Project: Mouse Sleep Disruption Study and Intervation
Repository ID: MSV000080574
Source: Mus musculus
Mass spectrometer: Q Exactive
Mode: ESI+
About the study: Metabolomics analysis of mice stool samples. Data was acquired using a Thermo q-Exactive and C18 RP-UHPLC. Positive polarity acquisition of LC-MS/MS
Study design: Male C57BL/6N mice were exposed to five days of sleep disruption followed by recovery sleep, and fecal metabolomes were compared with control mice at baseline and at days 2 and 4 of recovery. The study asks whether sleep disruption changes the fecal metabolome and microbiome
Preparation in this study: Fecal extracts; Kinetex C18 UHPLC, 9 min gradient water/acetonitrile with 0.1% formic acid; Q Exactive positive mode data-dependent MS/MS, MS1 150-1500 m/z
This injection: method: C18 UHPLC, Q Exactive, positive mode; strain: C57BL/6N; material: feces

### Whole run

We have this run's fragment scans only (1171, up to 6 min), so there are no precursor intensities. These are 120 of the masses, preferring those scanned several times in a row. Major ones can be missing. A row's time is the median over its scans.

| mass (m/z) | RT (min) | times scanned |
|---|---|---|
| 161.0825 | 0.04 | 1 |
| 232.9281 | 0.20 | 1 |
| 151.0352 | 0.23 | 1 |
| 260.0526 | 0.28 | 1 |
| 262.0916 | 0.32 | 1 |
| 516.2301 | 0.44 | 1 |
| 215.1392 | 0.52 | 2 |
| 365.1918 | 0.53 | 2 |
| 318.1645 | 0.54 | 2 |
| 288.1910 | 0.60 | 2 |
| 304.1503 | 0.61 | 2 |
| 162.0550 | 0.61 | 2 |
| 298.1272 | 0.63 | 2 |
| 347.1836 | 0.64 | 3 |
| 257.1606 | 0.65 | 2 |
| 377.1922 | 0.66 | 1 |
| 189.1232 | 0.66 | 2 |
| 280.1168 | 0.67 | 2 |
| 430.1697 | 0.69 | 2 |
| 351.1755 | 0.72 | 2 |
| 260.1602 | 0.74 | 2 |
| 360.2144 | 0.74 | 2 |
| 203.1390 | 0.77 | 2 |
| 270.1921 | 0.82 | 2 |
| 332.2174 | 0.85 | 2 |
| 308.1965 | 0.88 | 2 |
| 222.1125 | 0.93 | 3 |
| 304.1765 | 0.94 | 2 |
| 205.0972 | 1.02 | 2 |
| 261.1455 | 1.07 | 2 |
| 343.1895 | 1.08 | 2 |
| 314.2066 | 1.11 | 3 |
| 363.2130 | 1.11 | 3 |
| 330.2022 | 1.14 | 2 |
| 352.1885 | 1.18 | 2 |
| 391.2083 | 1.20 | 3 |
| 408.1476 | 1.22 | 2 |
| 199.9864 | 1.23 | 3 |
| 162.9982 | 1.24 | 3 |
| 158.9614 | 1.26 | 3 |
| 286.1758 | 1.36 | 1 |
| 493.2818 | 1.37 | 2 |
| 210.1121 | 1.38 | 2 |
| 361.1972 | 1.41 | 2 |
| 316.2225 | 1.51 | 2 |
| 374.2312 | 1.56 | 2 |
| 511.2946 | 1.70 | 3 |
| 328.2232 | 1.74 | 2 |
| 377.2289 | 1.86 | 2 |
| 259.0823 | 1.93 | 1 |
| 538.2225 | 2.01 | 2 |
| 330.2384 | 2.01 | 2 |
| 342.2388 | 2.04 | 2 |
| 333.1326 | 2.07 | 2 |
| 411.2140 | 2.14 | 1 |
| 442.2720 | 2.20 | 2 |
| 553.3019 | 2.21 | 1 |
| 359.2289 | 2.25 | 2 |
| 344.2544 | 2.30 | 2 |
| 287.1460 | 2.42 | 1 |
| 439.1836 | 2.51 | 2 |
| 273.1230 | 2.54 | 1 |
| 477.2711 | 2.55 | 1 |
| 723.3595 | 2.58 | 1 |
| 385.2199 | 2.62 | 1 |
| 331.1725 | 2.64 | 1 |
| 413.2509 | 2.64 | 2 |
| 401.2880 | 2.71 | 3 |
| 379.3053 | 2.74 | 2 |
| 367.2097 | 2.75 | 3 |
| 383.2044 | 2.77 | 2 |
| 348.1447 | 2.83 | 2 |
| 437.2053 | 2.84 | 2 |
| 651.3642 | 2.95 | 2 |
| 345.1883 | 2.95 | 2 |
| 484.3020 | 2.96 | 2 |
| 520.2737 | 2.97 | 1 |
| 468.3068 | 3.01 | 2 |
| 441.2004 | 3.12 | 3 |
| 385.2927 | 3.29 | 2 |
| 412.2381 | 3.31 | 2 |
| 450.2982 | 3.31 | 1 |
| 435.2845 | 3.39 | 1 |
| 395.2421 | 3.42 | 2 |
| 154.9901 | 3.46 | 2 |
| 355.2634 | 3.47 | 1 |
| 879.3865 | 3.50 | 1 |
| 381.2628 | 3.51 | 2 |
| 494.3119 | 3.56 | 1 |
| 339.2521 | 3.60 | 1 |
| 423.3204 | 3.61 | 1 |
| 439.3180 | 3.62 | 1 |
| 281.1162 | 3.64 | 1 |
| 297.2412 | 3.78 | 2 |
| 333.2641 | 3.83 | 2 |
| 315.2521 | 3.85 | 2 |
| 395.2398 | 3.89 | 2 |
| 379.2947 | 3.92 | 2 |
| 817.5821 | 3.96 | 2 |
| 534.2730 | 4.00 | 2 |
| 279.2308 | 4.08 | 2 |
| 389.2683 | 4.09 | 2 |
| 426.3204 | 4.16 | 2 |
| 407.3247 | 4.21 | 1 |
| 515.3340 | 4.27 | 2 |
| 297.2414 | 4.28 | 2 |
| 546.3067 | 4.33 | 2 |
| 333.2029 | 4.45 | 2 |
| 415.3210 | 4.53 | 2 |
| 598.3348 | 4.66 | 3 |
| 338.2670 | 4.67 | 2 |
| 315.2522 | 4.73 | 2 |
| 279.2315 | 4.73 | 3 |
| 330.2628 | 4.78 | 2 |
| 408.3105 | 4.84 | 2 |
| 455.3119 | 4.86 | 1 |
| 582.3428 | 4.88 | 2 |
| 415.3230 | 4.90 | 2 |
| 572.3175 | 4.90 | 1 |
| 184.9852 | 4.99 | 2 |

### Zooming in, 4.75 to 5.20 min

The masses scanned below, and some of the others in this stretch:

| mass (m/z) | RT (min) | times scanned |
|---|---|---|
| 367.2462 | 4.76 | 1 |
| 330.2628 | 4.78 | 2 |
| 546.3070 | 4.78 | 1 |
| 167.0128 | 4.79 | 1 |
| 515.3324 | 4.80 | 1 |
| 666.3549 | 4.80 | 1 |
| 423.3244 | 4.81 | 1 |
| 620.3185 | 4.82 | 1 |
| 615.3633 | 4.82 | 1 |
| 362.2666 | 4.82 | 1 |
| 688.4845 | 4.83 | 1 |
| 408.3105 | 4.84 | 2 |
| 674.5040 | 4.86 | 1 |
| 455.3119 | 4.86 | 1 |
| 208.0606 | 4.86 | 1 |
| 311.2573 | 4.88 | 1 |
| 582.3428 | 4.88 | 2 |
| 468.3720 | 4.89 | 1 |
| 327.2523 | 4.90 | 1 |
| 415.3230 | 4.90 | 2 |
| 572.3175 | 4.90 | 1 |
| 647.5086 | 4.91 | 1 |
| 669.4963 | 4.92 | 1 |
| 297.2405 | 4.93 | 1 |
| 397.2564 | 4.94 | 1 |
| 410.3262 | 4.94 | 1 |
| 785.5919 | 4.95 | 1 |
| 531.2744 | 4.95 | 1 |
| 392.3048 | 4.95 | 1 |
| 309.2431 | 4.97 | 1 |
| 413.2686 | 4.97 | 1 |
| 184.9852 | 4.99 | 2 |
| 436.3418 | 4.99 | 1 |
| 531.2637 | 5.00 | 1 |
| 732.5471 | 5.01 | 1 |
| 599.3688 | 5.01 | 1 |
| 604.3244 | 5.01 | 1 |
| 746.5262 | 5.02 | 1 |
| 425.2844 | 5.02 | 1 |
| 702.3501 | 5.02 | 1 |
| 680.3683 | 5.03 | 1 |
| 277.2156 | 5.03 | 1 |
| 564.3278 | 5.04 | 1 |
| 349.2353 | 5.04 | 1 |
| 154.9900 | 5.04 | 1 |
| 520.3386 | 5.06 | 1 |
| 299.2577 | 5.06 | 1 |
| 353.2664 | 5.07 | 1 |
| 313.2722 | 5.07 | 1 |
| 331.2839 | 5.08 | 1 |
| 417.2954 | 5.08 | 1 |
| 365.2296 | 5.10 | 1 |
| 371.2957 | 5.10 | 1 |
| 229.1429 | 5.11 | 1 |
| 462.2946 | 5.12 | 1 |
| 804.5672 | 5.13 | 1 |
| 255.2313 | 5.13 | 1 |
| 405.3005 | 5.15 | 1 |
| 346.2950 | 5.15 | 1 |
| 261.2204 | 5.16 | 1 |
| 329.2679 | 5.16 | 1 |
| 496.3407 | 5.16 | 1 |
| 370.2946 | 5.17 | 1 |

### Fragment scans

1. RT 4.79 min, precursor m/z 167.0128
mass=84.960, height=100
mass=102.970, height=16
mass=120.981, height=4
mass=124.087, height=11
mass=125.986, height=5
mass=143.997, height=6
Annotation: Reads as inorganic or metal-containing ion.

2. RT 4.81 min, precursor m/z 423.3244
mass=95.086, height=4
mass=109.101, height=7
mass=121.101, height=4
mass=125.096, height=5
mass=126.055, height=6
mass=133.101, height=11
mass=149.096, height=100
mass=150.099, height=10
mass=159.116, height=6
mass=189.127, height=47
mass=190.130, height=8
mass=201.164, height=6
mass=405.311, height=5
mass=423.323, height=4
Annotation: Composition C29H43O2+; not identified further. Class: Prenol lipids.
Annotated peaks:
  95.086 = C7H11+
  109.101 = C8H13+
  121.101 = C9H13+
  125.096 = C8H13O+
  133.101 = C10H13+
  149.096 = C10H13O+
  159.116 = C12H15+
  189.127 = C13H17O+
  201.164 = C15H21+
  423.323 = C29H43O2+ precursor

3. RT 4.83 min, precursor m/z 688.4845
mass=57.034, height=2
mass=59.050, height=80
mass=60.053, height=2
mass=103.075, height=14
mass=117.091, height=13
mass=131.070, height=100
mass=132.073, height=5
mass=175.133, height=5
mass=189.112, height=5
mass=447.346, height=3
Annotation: C33H70NO13+; most likely C33H66O13 as [M+NH4]+. No structure assigned.
Structure candidates for C33H66O13 [M+NH4]+, most likely first:
  CC(O)COC(C)COC(C)COC(C)COC(C)COC(C)COC(C)COC(C)COC(C)COC(C)COC(C)C(=O)O (in silico): 0.10
  CC(O)COC(C)COC(C)COC(C)COC(C)COC(C)COC(C)COC(C)COC(C)COC(C)COCCC(=O)O: 0.08
  not listed: 0.82
Annotated peaks:
  59.050 = C3H7O+
  103.075 = C5H11O2+
  117.091 = C6H13O2+
  131.070 = C6H11O3+
  175.133 = C9H19O3+
  189.112 = C9H17O4+

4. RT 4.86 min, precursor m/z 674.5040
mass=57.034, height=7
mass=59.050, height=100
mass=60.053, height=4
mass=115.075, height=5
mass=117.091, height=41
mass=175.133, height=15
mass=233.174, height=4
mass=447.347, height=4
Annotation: [M+NH4]+ of C33H68O12: PPG (11), CC(O)COC(C)COC(C)COC(C)COC(C)COC(C)COC(C)COC(C)COC(C)COC(C)COC(C)CO.
Structure candidates for C33H68O12 [M+NH4]+, most likely first:
  PPG (11), CC(O)COC(C)COC(C)COC(C)COC(C)COC(C)COC(C)COC(C)COC(C)COC(C)COC(C)CO: 0.94
  not listed: 0.06
Annotated peaks:
  57.034 = C3H5O+
  59.050 = C3H7O+
  115.075 = C6H11O2+
  117.091 = C6H13O2+
  175.133 = C9H19O3+
  233.174 = C12H25O4+

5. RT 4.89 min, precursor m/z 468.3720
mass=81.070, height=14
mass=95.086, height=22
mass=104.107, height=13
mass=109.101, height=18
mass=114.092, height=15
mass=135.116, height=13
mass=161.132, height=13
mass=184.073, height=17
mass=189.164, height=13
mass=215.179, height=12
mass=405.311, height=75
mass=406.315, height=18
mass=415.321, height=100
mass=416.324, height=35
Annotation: [M+NH4]+ of C27H46O5; a weak lead is trihydroxycholestanoic acid, CC(CCCC(C)C1CCC2C3C(O)CC4CC(O)CCC4(C)C3CC(O)C12C)C(=O)O or something close to it. A better scan would help confirm this.
Structure candidates for C27H46O5 [M+NH4]+, most likely first:
  trihydroxycholestanoic acid, CC(CCCC(C)C1CCC2C3C(O)CC4CC(O)CCC4(C)C3CC(O)C12C)C(=O)O: 0.42
  not listed: 0.58
Annotated peaks:
  81.070 = C6H9+
  95.086 = C7H11+
  109.101 = C8H13+
  135.116 = C10H15+
  161.132 = C12H17+
  189.164 = C14H21+
  215.179 = C16H23+
  415.321 = C27H43O3+ loss of 2 H2O + NH3

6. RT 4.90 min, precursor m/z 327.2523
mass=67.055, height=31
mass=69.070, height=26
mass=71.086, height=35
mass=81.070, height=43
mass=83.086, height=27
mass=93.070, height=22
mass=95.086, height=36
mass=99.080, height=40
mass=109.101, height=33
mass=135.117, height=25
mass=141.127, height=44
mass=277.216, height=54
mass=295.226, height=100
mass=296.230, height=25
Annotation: C19H35O4+; most likely C19H34O4 as [M+H]+. No structure assigned.
Structure candidates for C19H34O4 [M+H]+, most likely first:
  CCCCCC(=O)CCCC(=O)CCCCCCCC(=O)OC (in silico): 0.12
  not listed: 0.88
Annotated peaks:
  67.055 = C5H7+
  69.070 = C5H9+
  71.086 = C5H11+
  81.070 = C6H9+
  83.086 = C6H11+
  93.070 = C7H9+
  95.086 = C7H11+
  99.080 = C6H11O+
  109.101 = C8H13+
  135.117 = C10H15+
  141.127 = C9H17O+
  277.216 = C18H29O2+
  295.226 = C18H31O3+ loss of CH4O

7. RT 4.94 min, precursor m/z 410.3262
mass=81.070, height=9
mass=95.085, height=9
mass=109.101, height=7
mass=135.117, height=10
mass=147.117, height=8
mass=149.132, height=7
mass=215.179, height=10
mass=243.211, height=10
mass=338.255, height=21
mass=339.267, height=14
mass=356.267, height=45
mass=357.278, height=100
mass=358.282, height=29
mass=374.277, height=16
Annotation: Likely Deoxycholic acid, CC(CCC(=O)O)C1CCC2C3CCC4CC(O)CCC4(C)C3CC(O)C12C or a close isomer (C24H40O4, [M+NH4]+).
Structure candidates for C24H40O4 [M+NH4]+, most likely first:
  Deoxycholic acid, CC(CCC(=O)O)C1CCC2C3CCC4CC(O)CCC4(C)C3CC(O)C12C: 0.40
  Hyodeoxycholic acid, CC(CCC(=O)O)C1CCC2C3CC(O)C4CC(O)CCC4(C)C3CCC12C: 0.08
  ChenoDeoxyCholic acid, CC(CCC(=O)O)C1CCC2C3C(O)CC4CC(O)CCC4(C)C3CCC12C: 0.08
  CC(CCC(=O)O)C1CCC2C3CCC4CC(O)CCC4(C)C3C(O)CC12C: 0.04
  11beta,12beta-Dihydroxy-5beta-cholan-24-oic Acid, CC(CCC(=O)O)C1CCC2C3CCC4CCCCC4(C)C3C(O)C(O)C12C: 0.04
  not listed: 0.36
Annotated peaks:
  81.070 = C6H9+
  95.085 = C7H11+
  109.101 = C8H13+
  135.117 = C10H15+
  147.117 = C11H15+
  149.132 = C11H17+
  215.179 = C16H23+
  339.267 = C24H35O+
  357.278 = C24H37O2+ loss of 2 H2O + NH3

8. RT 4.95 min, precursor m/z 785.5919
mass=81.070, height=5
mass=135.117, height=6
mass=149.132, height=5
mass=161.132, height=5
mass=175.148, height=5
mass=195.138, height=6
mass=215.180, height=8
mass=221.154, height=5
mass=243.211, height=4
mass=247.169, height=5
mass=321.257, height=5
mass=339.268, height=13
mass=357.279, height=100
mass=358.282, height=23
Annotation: Elutes with scan 7, and the two masses fit one molecule, C24H40O4, as [M+NH4]+ there and [2M+H]+ here. That would make the ion C48H81O8+.
Annotated peaks:
  81.070 = C6H9+
  135.117 = C10H15+
  149.132 = C11H17+
  161.132 = C12H17+
  175.148 = C13H19+
  195.138 = C12H19O2+
  215.180 = C16H23+
  221.154 = C14H21O2+
  243.211 = C18H27+
  247.169 = C16H23O2+
  321.257 = C24H33+
  339.268 = C24H35O+
  357.279 = C24H37O2+

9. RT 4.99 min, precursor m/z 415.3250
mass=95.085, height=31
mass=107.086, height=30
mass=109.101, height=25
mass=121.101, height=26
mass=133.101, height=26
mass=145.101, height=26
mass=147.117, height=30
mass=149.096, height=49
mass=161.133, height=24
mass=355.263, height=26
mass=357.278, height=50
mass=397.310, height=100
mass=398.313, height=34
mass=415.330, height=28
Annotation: Comes out with scan 5, and together they fit one molecule, C27H46O5, as [M+NH4]+ there and [M+H-2H2O]+ here. Going by this scan only: Small ions: 161.133 C12H17+, 147.117 C11H15+, 145.101 C11H13+, 133.101 C10H13+, 121.101 C9H13+, 109.101 C8H13+, 107.086 C8H11+, 95.085 C7H11+. Formula: undetermined. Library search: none.

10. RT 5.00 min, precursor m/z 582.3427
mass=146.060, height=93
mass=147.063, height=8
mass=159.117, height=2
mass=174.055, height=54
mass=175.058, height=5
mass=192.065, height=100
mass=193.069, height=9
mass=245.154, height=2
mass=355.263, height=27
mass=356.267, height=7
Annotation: C34H48NO7+; most likely C34H47NO7 as [M+H]+. No structure assigned. Class: Steroids and steroid derivatives.
Structure candidates for C34H47NO7 [M+H]+, most likely first:
  CC(CCC(=O)O)C1CCC2C3C(O)CC4CC(OC(=O)CC5C(=O)Nc6ccccc65)CCC4(C)C3CC(O)C12C (in silico): 0.17
  not listed: 0.83
Annotated peaks:
  146.060 = C9H8NO+
  174.055 = C10H8NO2+
  192.065 = C10H10NO3+
  355.263 = C24H35O2+

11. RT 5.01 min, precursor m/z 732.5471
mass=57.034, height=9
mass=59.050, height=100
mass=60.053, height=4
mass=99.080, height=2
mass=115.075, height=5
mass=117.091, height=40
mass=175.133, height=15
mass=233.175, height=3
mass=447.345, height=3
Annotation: [M+NH4]+ of C36H74O13: PPG (12), CC(O)COC(C)COC(C)COC(C)COC(C)COC(C)COC(C)COC(C)COC(C)COC(C)COC(C)COC(C)CO.
Structure candidates for C36H74O13 [M+NH4]+, most likely first:
  PPG (12), CC(O)COC(C)COC(C)COC(C)COC(C)COC(C)COC(C)COC(C)COC(C)COC(C)COC(C)COC(C)CO: 0.95
  not listed: 0.05
Annotated peaks:
  57.034 = C3H5O+
  59.050 = C3H7O+
  115.075 = C6H11O2+
  117.091 = C6H13O2+
  175.133 = C9H19O3+

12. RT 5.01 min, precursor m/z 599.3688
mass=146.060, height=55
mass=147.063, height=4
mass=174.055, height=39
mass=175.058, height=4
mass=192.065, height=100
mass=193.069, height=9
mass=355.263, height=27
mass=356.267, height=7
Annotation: C34H51N2O7+; most likely C34H47NO7 as [M+NH4]+. No structure assigned.
Structure candidates for C34H47NO7 [M+NH4]+, most likely first:
  CC(CCC(=O)O)C1CCC2C3C(O)CC4CC(OC(=O)CC5C(=O)Nc6ccccc65)CCC4(C)C3CC(O)C12C (in silico): 0.15
  not listed: 0.85
Annotated peaks:
  146.060 = C9H8NO+
  174.055 = C10H8NO2+
  192.065 = C10H10NO3+
  355.263 = C24H35O2+

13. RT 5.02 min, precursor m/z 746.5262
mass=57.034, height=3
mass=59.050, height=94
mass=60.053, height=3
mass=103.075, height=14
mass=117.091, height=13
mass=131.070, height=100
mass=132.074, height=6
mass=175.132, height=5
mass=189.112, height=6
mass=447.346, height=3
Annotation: C36H76NO14+; most likely C36H72O14 as [M+NH4]+. No structure assigned. Class: Organooxygen compounds.
Structure candidates for C36H72O14 [M+NH4]+, most likely first:
  CC(O)COC(C)COC(C)COC(C)COC(C)COC(C)COC(C)COC(C)COC(C)COC(C)COC(C)COCCC(=O)O: 0.16
  not listed: 0.84
Annotated peaks:
  59.050 = C3H7O+
  103.075 = C5H11O2+
  117.091 = C6H13O2+
  131.070 = C6H11O3+
  175.132 = C9H19O3+
  189.112 = C9H17O4+

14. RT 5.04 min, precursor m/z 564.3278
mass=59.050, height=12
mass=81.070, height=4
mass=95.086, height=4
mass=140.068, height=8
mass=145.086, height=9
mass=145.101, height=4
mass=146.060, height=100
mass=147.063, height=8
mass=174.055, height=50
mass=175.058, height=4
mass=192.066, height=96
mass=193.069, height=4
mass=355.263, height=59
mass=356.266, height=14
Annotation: Comes out with scan 12, and the two masses fit one molecule, C34H47NO7, as [M+NH4]+ there and [M+H-H2O]+ here. The ion is then C34H46NO6+.
Structure candidates for C34H45NO6 [M+H]+, most likely first:
  CC(CCC(=O)O)C1CCC2C3C(=O)CC4CC(OC(=O)CC5C(=O)Nc6ccccc65)CCC4(C)C3CCC12C (in silico): 0.14
  CC(CCC(=O)O)C1CCC2C3CCC4CC(OC(=O)CC5C(=O)Nc6ccccc65)CCC4(C)C3CC(=O)C12C (in silico): 0.05
  not listed: 0.81
Annotated peaks:
  59.050 = C3H7O+
  81.070 = C6H9+
  145.086 = C7H13O3+
  145.101 = C11H13+
  146.060 = C9H8NO+
  174.055 = C10H8NO2+
  192.066 = C10H10NO3+
  355.263 = C24H35O2+

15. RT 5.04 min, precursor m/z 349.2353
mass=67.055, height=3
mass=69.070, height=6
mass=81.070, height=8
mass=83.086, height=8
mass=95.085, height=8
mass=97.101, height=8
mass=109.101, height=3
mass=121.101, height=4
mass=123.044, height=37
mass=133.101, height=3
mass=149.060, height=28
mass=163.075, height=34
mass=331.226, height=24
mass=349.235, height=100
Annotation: Composition C21H33O4+; not identified further.
Annotated peaks:
  67.055 = C5H7+
  69.070 = C5H9+
  81.070 = C6H9+
  83.086 = C6H11+
  95.085 = C7H11+
  97.101 = C7H13+
  109.101 = C8H13+
  121.101 = C9H13+
  123.044 = C7H7O2+
  133.101 = C10H13+
  149.060 = C9H9O2+
  163.075 = C10H11O2+
  331.226 = C21H31O3+ loss of H2O
  349.235 = C21H33O4+ precursor

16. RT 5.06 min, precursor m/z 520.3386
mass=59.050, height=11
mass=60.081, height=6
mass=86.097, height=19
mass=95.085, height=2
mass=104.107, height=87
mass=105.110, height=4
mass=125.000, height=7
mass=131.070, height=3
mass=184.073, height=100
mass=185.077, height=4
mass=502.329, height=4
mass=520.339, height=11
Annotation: lysophosphatidylcholine; LPC 18:2; C26H50NO7P; [M+H]+. Double-bond position and branching are not determined.
Annotated peaks:
  59.050 = C3H7O+
  60.081 = C3H10N+
  86.097 = C5H12N+
  104.107 = C5H14NO+
  125.000 = C2H6O4P+
  184.073 = C5H15NO4P+
  502.329 = C26H49NO6P+ loss of H2O
  520.339 = C26H51NO7P+ precursor

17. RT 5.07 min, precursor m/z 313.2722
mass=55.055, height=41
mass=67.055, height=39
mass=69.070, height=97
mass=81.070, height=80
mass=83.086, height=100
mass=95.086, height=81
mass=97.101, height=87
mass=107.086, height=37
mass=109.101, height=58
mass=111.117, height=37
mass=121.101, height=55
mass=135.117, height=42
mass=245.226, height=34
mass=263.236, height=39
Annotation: Composition C19H37O3+; not identified further.
Annotated peaks:
  55.055 = C4H7+
  67.055 = C5H7+
  69.070 = C5H9+
  81.070 = C6H9+
  83.086 = C6H11+
  95.086 = C7H11+
  97.101 = C7H13+
  107.086 = C8H11+
  109.101 = C8H13+
  111.117 = C8H15+
  121.101 = C9H13+
  135.117 = C10H15+
  245.226 = C18H29+
  263.236 = C18H31O+

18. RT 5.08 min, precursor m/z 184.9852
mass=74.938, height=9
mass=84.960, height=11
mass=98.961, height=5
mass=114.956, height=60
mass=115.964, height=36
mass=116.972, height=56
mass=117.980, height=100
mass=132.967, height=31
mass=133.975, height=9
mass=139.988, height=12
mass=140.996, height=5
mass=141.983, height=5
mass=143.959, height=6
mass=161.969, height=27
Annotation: Reads as inorganic or metal-containing ion.

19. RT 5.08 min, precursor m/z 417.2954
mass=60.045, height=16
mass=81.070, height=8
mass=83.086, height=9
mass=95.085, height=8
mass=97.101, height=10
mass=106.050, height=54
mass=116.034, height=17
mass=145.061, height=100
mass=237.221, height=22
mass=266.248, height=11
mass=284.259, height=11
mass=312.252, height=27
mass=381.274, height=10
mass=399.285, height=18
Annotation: C21H41N2O6+; most likely C21H40N2O6 as [M+H]+. No structure assigned.
Structure candidates for C21H40N2O6 [M+H]+, most likely first:
  CCCCCCCCCCCCCC(O)CC(=O)NCC(=O)NC(CO)C(=O)O (in silico): 0.15
  CC(C)CCCCCCCCCCC(O)CC(=O)NCC(=O)NC(CO)C(=O)O (in silico): 0.06
  not listed: 0.79
Annotated peaks:
  60.045 = C2H6NO+
  81.070 = C6H9+
  83.086 = C6H11+
  95.085 = C7H11+
  97.101 = C7H13+
  106.050 = C3H8NO3+
  116.034 = C4H6NO3+
  145.061 = C5H9N2O3+
  237.221 = C16H29O+
  266.248 = C17H32NO+
  284.259 = C17H34NO2+
  312.252 = C18H34NO3+
  381.274 = C21H37N2O4+ loss of 2 H2O
  399.285 = C21H39N2O5+ loss of H2O

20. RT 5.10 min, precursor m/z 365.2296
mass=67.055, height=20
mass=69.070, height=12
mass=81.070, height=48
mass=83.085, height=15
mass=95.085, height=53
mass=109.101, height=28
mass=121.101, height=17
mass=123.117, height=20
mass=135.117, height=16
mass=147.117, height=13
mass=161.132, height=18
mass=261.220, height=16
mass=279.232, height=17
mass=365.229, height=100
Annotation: Composition C19H34NaO5+; not identified further. Another ion of the same compound would help confirm this.
Annotated peaks:
  67.055 = C5H7+
  69.070 = C5H9+
  81.070 = C6H9+
  83.085 = C6H11+
  95.085 = C7H11+
  109.101 = C8H13+
  121.101 = C9H13+
  123.117 = C9H15+
  135.117 = C10H15+
  147.117 = C11H15+
  161.132 = C12H17+
  279.232 = C18H31O2+ loss of CH3NaO3
  365.229 = C19H34NaO5+ precursor

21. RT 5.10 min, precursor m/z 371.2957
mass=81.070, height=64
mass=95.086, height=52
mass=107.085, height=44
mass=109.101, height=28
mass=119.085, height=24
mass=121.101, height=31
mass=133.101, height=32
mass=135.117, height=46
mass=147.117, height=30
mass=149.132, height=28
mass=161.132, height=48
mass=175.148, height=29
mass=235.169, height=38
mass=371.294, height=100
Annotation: Composition C25H39O2+; not identified further. Class: Steroids and steroid derivatives.
Annotated peaks:
  81.070 = C6H9+
  95.086 = C7H11+
  107.085 = C8H11+
  109.101 = C8H13+
  119.085 = C9H11+
  121.101 = C9H13+
  133.101 = C10H13+
  135.117 = C10H15+
  147.117 = C11H15+
  149.132 = C11H17+
  161.132 = C12H17+
  175.148 = C13H19+
  235.169 = C15H23O2+
  371.294 = C25H39O2+ precursor

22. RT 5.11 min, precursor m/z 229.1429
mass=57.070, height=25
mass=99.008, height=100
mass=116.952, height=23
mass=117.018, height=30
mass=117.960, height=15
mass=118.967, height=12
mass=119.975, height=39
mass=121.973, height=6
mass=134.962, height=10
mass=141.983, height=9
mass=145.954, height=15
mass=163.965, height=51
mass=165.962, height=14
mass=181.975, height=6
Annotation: C12H21O4+; most likely C12H20O4 as [M+H]+. No structure assigned.

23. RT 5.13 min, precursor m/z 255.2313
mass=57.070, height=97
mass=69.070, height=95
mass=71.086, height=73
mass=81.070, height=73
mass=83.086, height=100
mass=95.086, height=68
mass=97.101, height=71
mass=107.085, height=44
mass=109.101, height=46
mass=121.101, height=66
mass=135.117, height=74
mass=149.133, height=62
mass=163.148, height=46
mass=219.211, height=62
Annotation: Composition C16H31O2+; not identified further.
Annotated peaks:
  57.070 = C4H9+
  69.070 = C5H9+
  71.086 = C5H11+
  81.070 = C6H9+
  83.086 = C6H11+
  95.086 = C7H11+
  97.101 = C7H13+
  107.085 = C8H11+
  109.101 = C8H13+
  121.101 = C9H13+
  135.117 = C10H15+
  219.211 = C16H27+ loss of 2 H2O

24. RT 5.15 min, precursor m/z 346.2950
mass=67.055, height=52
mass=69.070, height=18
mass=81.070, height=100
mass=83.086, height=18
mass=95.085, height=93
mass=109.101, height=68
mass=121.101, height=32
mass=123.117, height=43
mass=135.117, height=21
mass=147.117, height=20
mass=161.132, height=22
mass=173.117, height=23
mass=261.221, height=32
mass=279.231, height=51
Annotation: C19H40NO4+; most likely C19H36O4 as [M+NH4]+. No structure assigned.
Annotated peaks:
  67.055 = C5H7+
  69.070 = C5H9+
  81.070 = C6H9+
  83.086 = C6H11+
  95.085 = C7H11+
  109.101 = C8H13+
  121.101 = C9H13+
  123.117 = C9H15+
  135.117 = C10H15+
  147.117 = C11H15+
  161.132 = C12H17+
  173.117 = C9H17O3+
  261.221 = C18H29O+
  279.231 = C18H31O2+

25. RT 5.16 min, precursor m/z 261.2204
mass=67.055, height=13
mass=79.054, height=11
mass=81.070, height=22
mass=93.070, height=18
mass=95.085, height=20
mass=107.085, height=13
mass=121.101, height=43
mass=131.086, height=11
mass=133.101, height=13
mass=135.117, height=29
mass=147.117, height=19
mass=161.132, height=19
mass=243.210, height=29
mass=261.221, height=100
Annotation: Ion formula probably C18H29O+. Another ion of the same compound would help confirm this.
Annotated peaks:
  67.055 = C5H7+
  79.054 = C6H7+
  81.070 = C6H9+
  93.070 = C7H9+
  95.085 = C7H11+
  107.085 = C8H11+
  121.101 = C9H13+
  131.086 = C10H11+
  133.101 = C10H13+
  135.117 = C10H15+
  147.117 = C11H15+
  161.132 = C12H17+
  243.210 = C18H27+ loss of H2O
  261.221 = C18H29O+ precursor

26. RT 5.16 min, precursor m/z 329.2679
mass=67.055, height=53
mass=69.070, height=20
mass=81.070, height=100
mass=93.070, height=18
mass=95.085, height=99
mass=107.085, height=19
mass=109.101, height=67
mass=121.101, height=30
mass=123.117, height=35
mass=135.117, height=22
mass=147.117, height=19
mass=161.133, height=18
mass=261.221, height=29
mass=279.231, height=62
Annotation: Appears at about the same time as scan 24, and together they fit one molecule, C19H36O4, as [M+NH4]+ there and [M+H]+ here. The ion is then C19H37O4+.
Annotated peaks:
  67.055 = C5H7+
  69.070 = C5H9+
  81.070 = C6H9+
  93.070 = C7H9+
  95.085 = C7H11+
  107.085 = C8H11+
  109.101 = C8H13+
  121.101 = C9H13+
  123.117 = C9H15+
  135.117 = C10H15+
  147.117 = C11H15+
  161.133 = C12H17+
  261.221 = C18H29O+
  279.231 = C18H31O2+

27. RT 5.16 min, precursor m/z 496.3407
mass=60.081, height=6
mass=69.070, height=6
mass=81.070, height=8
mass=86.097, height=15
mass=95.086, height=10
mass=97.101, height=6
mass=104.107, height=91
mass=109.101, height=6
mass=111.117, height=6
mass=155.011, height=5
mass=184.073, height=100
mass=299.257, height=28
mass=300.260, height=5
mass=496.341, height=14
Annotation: Lipid: LPC 16:0 (C24H50NO7P, [M+H]+).
Annotated peaks:
  60.081 = C3H10N+
  69.070 = C5H9+
  81.070 = C6H9+
  86.097 = C5H12N+
  95.086 = C7H11+
  97.101 = C7H13+
  104.107 = C5H14NO+
  109.101 = C8H13+
  111.117 = C8H15+
  155.011 = C3H8O5P+
  184.073 = C5H15NO4P+
  299.257 = C18H35O3+
  496.341 = C24H51NO7P+ precursor

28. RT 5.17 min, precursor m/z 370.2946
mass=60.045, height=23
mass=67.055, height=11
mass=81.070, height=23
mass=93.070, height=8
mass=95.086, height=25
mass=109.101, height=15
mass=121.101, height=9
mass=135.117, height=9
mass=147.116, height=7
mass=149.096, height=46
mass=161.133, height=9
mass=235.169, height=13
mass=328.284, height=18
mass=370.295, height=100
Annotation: Composition C21H40NO4+; not identified further.
Annotated peaks:
  60.045 = C2H6NO+
  67.055 = C5H7+
  81.070 = C6H9+
  93.070 = C7H9+
  95.086 = C7H11+
  109.101 = C8H13+
  121.101 = C9H13+
  135.117 = C10H15+
  147.116 = C11H15+
  149.096 = C10H13O+
  161.133 = C12H17+
  328.284 = C19H38NO3+ loss of C2H2O
  370.295 = C21H40NO4+ precursor

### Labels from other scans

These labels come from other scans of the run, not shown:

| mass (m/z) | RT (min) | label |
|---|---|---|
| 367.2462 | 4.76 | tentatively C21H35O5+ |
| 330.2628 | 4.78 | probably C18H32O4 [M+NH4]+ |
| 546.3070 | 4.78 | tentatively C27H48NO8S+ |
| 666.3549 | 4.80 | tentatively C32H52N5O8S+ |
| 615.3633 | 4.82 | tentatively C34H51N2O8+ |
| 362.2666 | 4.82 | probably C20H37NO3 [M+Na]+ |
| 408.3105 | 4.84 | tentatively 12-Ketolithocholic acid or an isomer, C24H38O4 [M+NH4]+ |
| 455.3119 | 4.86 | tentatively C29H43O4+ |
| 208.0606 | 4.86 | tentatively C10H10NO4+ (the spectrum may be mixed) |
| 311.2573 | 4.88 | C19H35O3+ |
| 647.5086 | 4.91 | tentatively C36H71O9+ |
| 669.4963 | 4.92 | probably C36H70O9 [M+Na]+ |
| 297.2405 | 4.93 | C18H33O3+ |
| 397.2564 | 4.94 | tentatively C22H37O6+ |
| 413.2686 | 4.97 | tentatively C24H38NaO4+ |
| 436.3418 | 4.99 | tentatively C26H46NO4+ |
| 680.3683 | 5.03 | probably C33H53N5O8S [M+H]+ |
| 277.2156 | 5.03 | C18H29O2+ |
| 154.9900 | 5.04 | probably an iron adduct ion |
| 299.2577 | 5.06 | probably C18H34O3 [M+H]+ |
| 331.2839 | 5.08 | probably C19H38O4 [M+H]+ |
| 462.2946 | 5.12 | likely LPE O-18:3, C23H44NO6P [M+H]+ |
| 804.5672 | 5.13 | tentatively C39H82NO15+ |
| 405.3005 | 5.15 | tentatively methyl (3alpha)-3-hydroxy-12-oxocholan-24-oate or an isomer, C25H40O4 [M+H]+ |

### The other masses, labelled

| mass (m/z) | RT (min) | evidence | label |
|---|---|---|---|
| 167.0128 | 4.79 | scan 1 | probably an inorganic or metal-containing ion |
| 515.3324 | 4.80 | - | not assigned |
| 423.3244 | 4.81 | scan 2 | C29H43O2+ |
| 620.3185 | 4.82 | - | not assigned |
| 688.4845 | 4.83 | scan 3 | probably C33H66O13 [M+NH4]+ |
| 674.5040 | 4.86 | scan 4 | PPG (11), C33H68O12 [M+NH4]+, usually a lab contaminant |
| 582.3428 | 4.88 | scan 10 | probably C34H47NO7 [M+H]+ |
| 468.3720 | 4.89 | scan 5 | tentatively trihydroxycholestanoic acid or an isomer, C27H46O5 [M+NH4]+ |
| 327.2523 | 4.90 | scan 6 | probably C19H34O4 [M+H]+ |
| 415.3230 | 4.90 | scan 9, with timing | probably [M+H-2H2O]+ of the molecule that gives 468.3720 (tentatively trihydroxycholestanoic acid or an isomer) |
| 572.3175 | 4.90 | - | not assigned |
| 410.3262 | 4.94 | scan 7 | likely Deoxycholic acid or an isomer, C24H40O4 [M+NH4]+ |
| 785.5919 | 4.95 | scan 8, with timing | probably [2M+H]+ of the molecule that gives 410.3262 (likely Deoxycholic acid or an isomer) |
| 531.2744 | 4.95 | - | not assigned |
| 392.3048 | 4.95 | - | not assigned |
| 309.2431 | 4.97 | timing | probably [M+H-H2O]+ of the molecule that gives 327.2523 (C19H34O4) |
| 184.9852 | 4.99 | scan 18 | probably an inorganic or metal-containing ion |
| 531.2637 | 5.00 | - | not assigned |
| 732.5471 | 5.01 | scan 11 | PPG (12), C36H74O13 [M+NH4]+, usually a lab contaminant |
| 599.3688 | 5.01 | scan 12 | probably C34H47NO7 [M+NH4]+ |
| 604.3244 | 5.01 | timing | probably [M+Na]+ of the molecule that gives 599.3688 (C34H47NO7) |
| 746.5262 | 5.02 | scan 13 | probably C36H72O14 [M+NH4]+ |
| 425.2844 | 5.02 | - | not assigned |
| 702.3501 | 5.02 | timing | probably [M+Na]+ of the molecule that gives 680.3683 (C33H53N5O8S) |
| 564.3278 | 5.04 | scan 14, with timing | probably [M+H-H2O]+ of the molecule that gives 599.3688 (C34H47NO7) |
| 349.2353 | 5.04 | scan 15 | C21H33O4+ |
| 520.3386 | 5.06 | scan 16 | LPC 18:2, C26H50NO7P [M+H]+ |
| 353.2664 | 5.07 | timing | probably [M+Na]+ of the molecule that gives 331.2839 (C19H38O4) |
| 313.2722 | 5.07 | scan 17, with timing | probably [M+H-H2O]+ of the molecule that gives 331.2839 (C19H38O4) |
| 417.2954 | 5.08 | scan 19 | probably C21H40N2O6 [M+H]+ |
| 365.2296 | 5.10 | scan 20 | probably C19H34NaO5+ |
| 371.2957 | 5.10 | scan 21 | C25H39O2+ |
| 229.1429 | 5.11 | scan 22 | probably C12H20O4 [M+H]+ |
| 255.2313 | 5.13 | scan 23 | C16H31O2+ |
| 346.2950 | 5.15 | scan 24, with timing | probably [M+NH4]+ of the molecule that gives 329.2679 (C19H36O4) |
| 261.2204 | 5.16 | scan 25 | tentatively C18H29O+ |
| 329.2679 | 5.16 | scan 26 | probably C19H36O4 [M+H]+ |
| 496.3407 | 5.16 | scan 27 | LPC 16:0, C24H50NO7P [M+H]+ |
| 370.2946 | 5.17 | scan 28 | C21H40NO4+ |

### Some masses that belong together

- At 4.89 min, 2 masses probably come from one molecule, tentatively trihydroxycholestanoic acid or an isomer (C27H46O5): 468.3720 [M+NH4]+ and 415.3230 [M+H-2H2O]+.
- At 4.90 min, 2 masses probably come from one molecule, C19H34O4: 327.2523 [M+H]+ and 309.2431 [M+H-H2O]+.
- At 4.94 min, 2 masses probably come from one molecule, likely Deoxycholic acid or an isomer (C24H40O4): 410.3262 [M+NH4]+ and 785.5919 [2M+H]+.
- At 5.01 min, 3 masses probably come from one molecule, C34H47NO7: 599.3688 [M+NH4]+, 604.3244 [M+Na]+ and 564.3278 [M+H-H2O]+.
- At 5.03 min, 2 masses probably come from one molecule, C33H53N5O8S: 680.3683 [M+H]+ and 702.3501 [M+Na]+.
- At 5.08 min, 3 masses probably come from one molecule, C19H38O4: 331.2839 [M+H]+, 353.2664 [M+Na]+ and 313.2722 [M+H-H2O]+.
- At 5.16 min, 2 masses probably come from one molecule, C19H36O4: 329.2679 [M+H]+ and 346.2950 [M+NH4]+.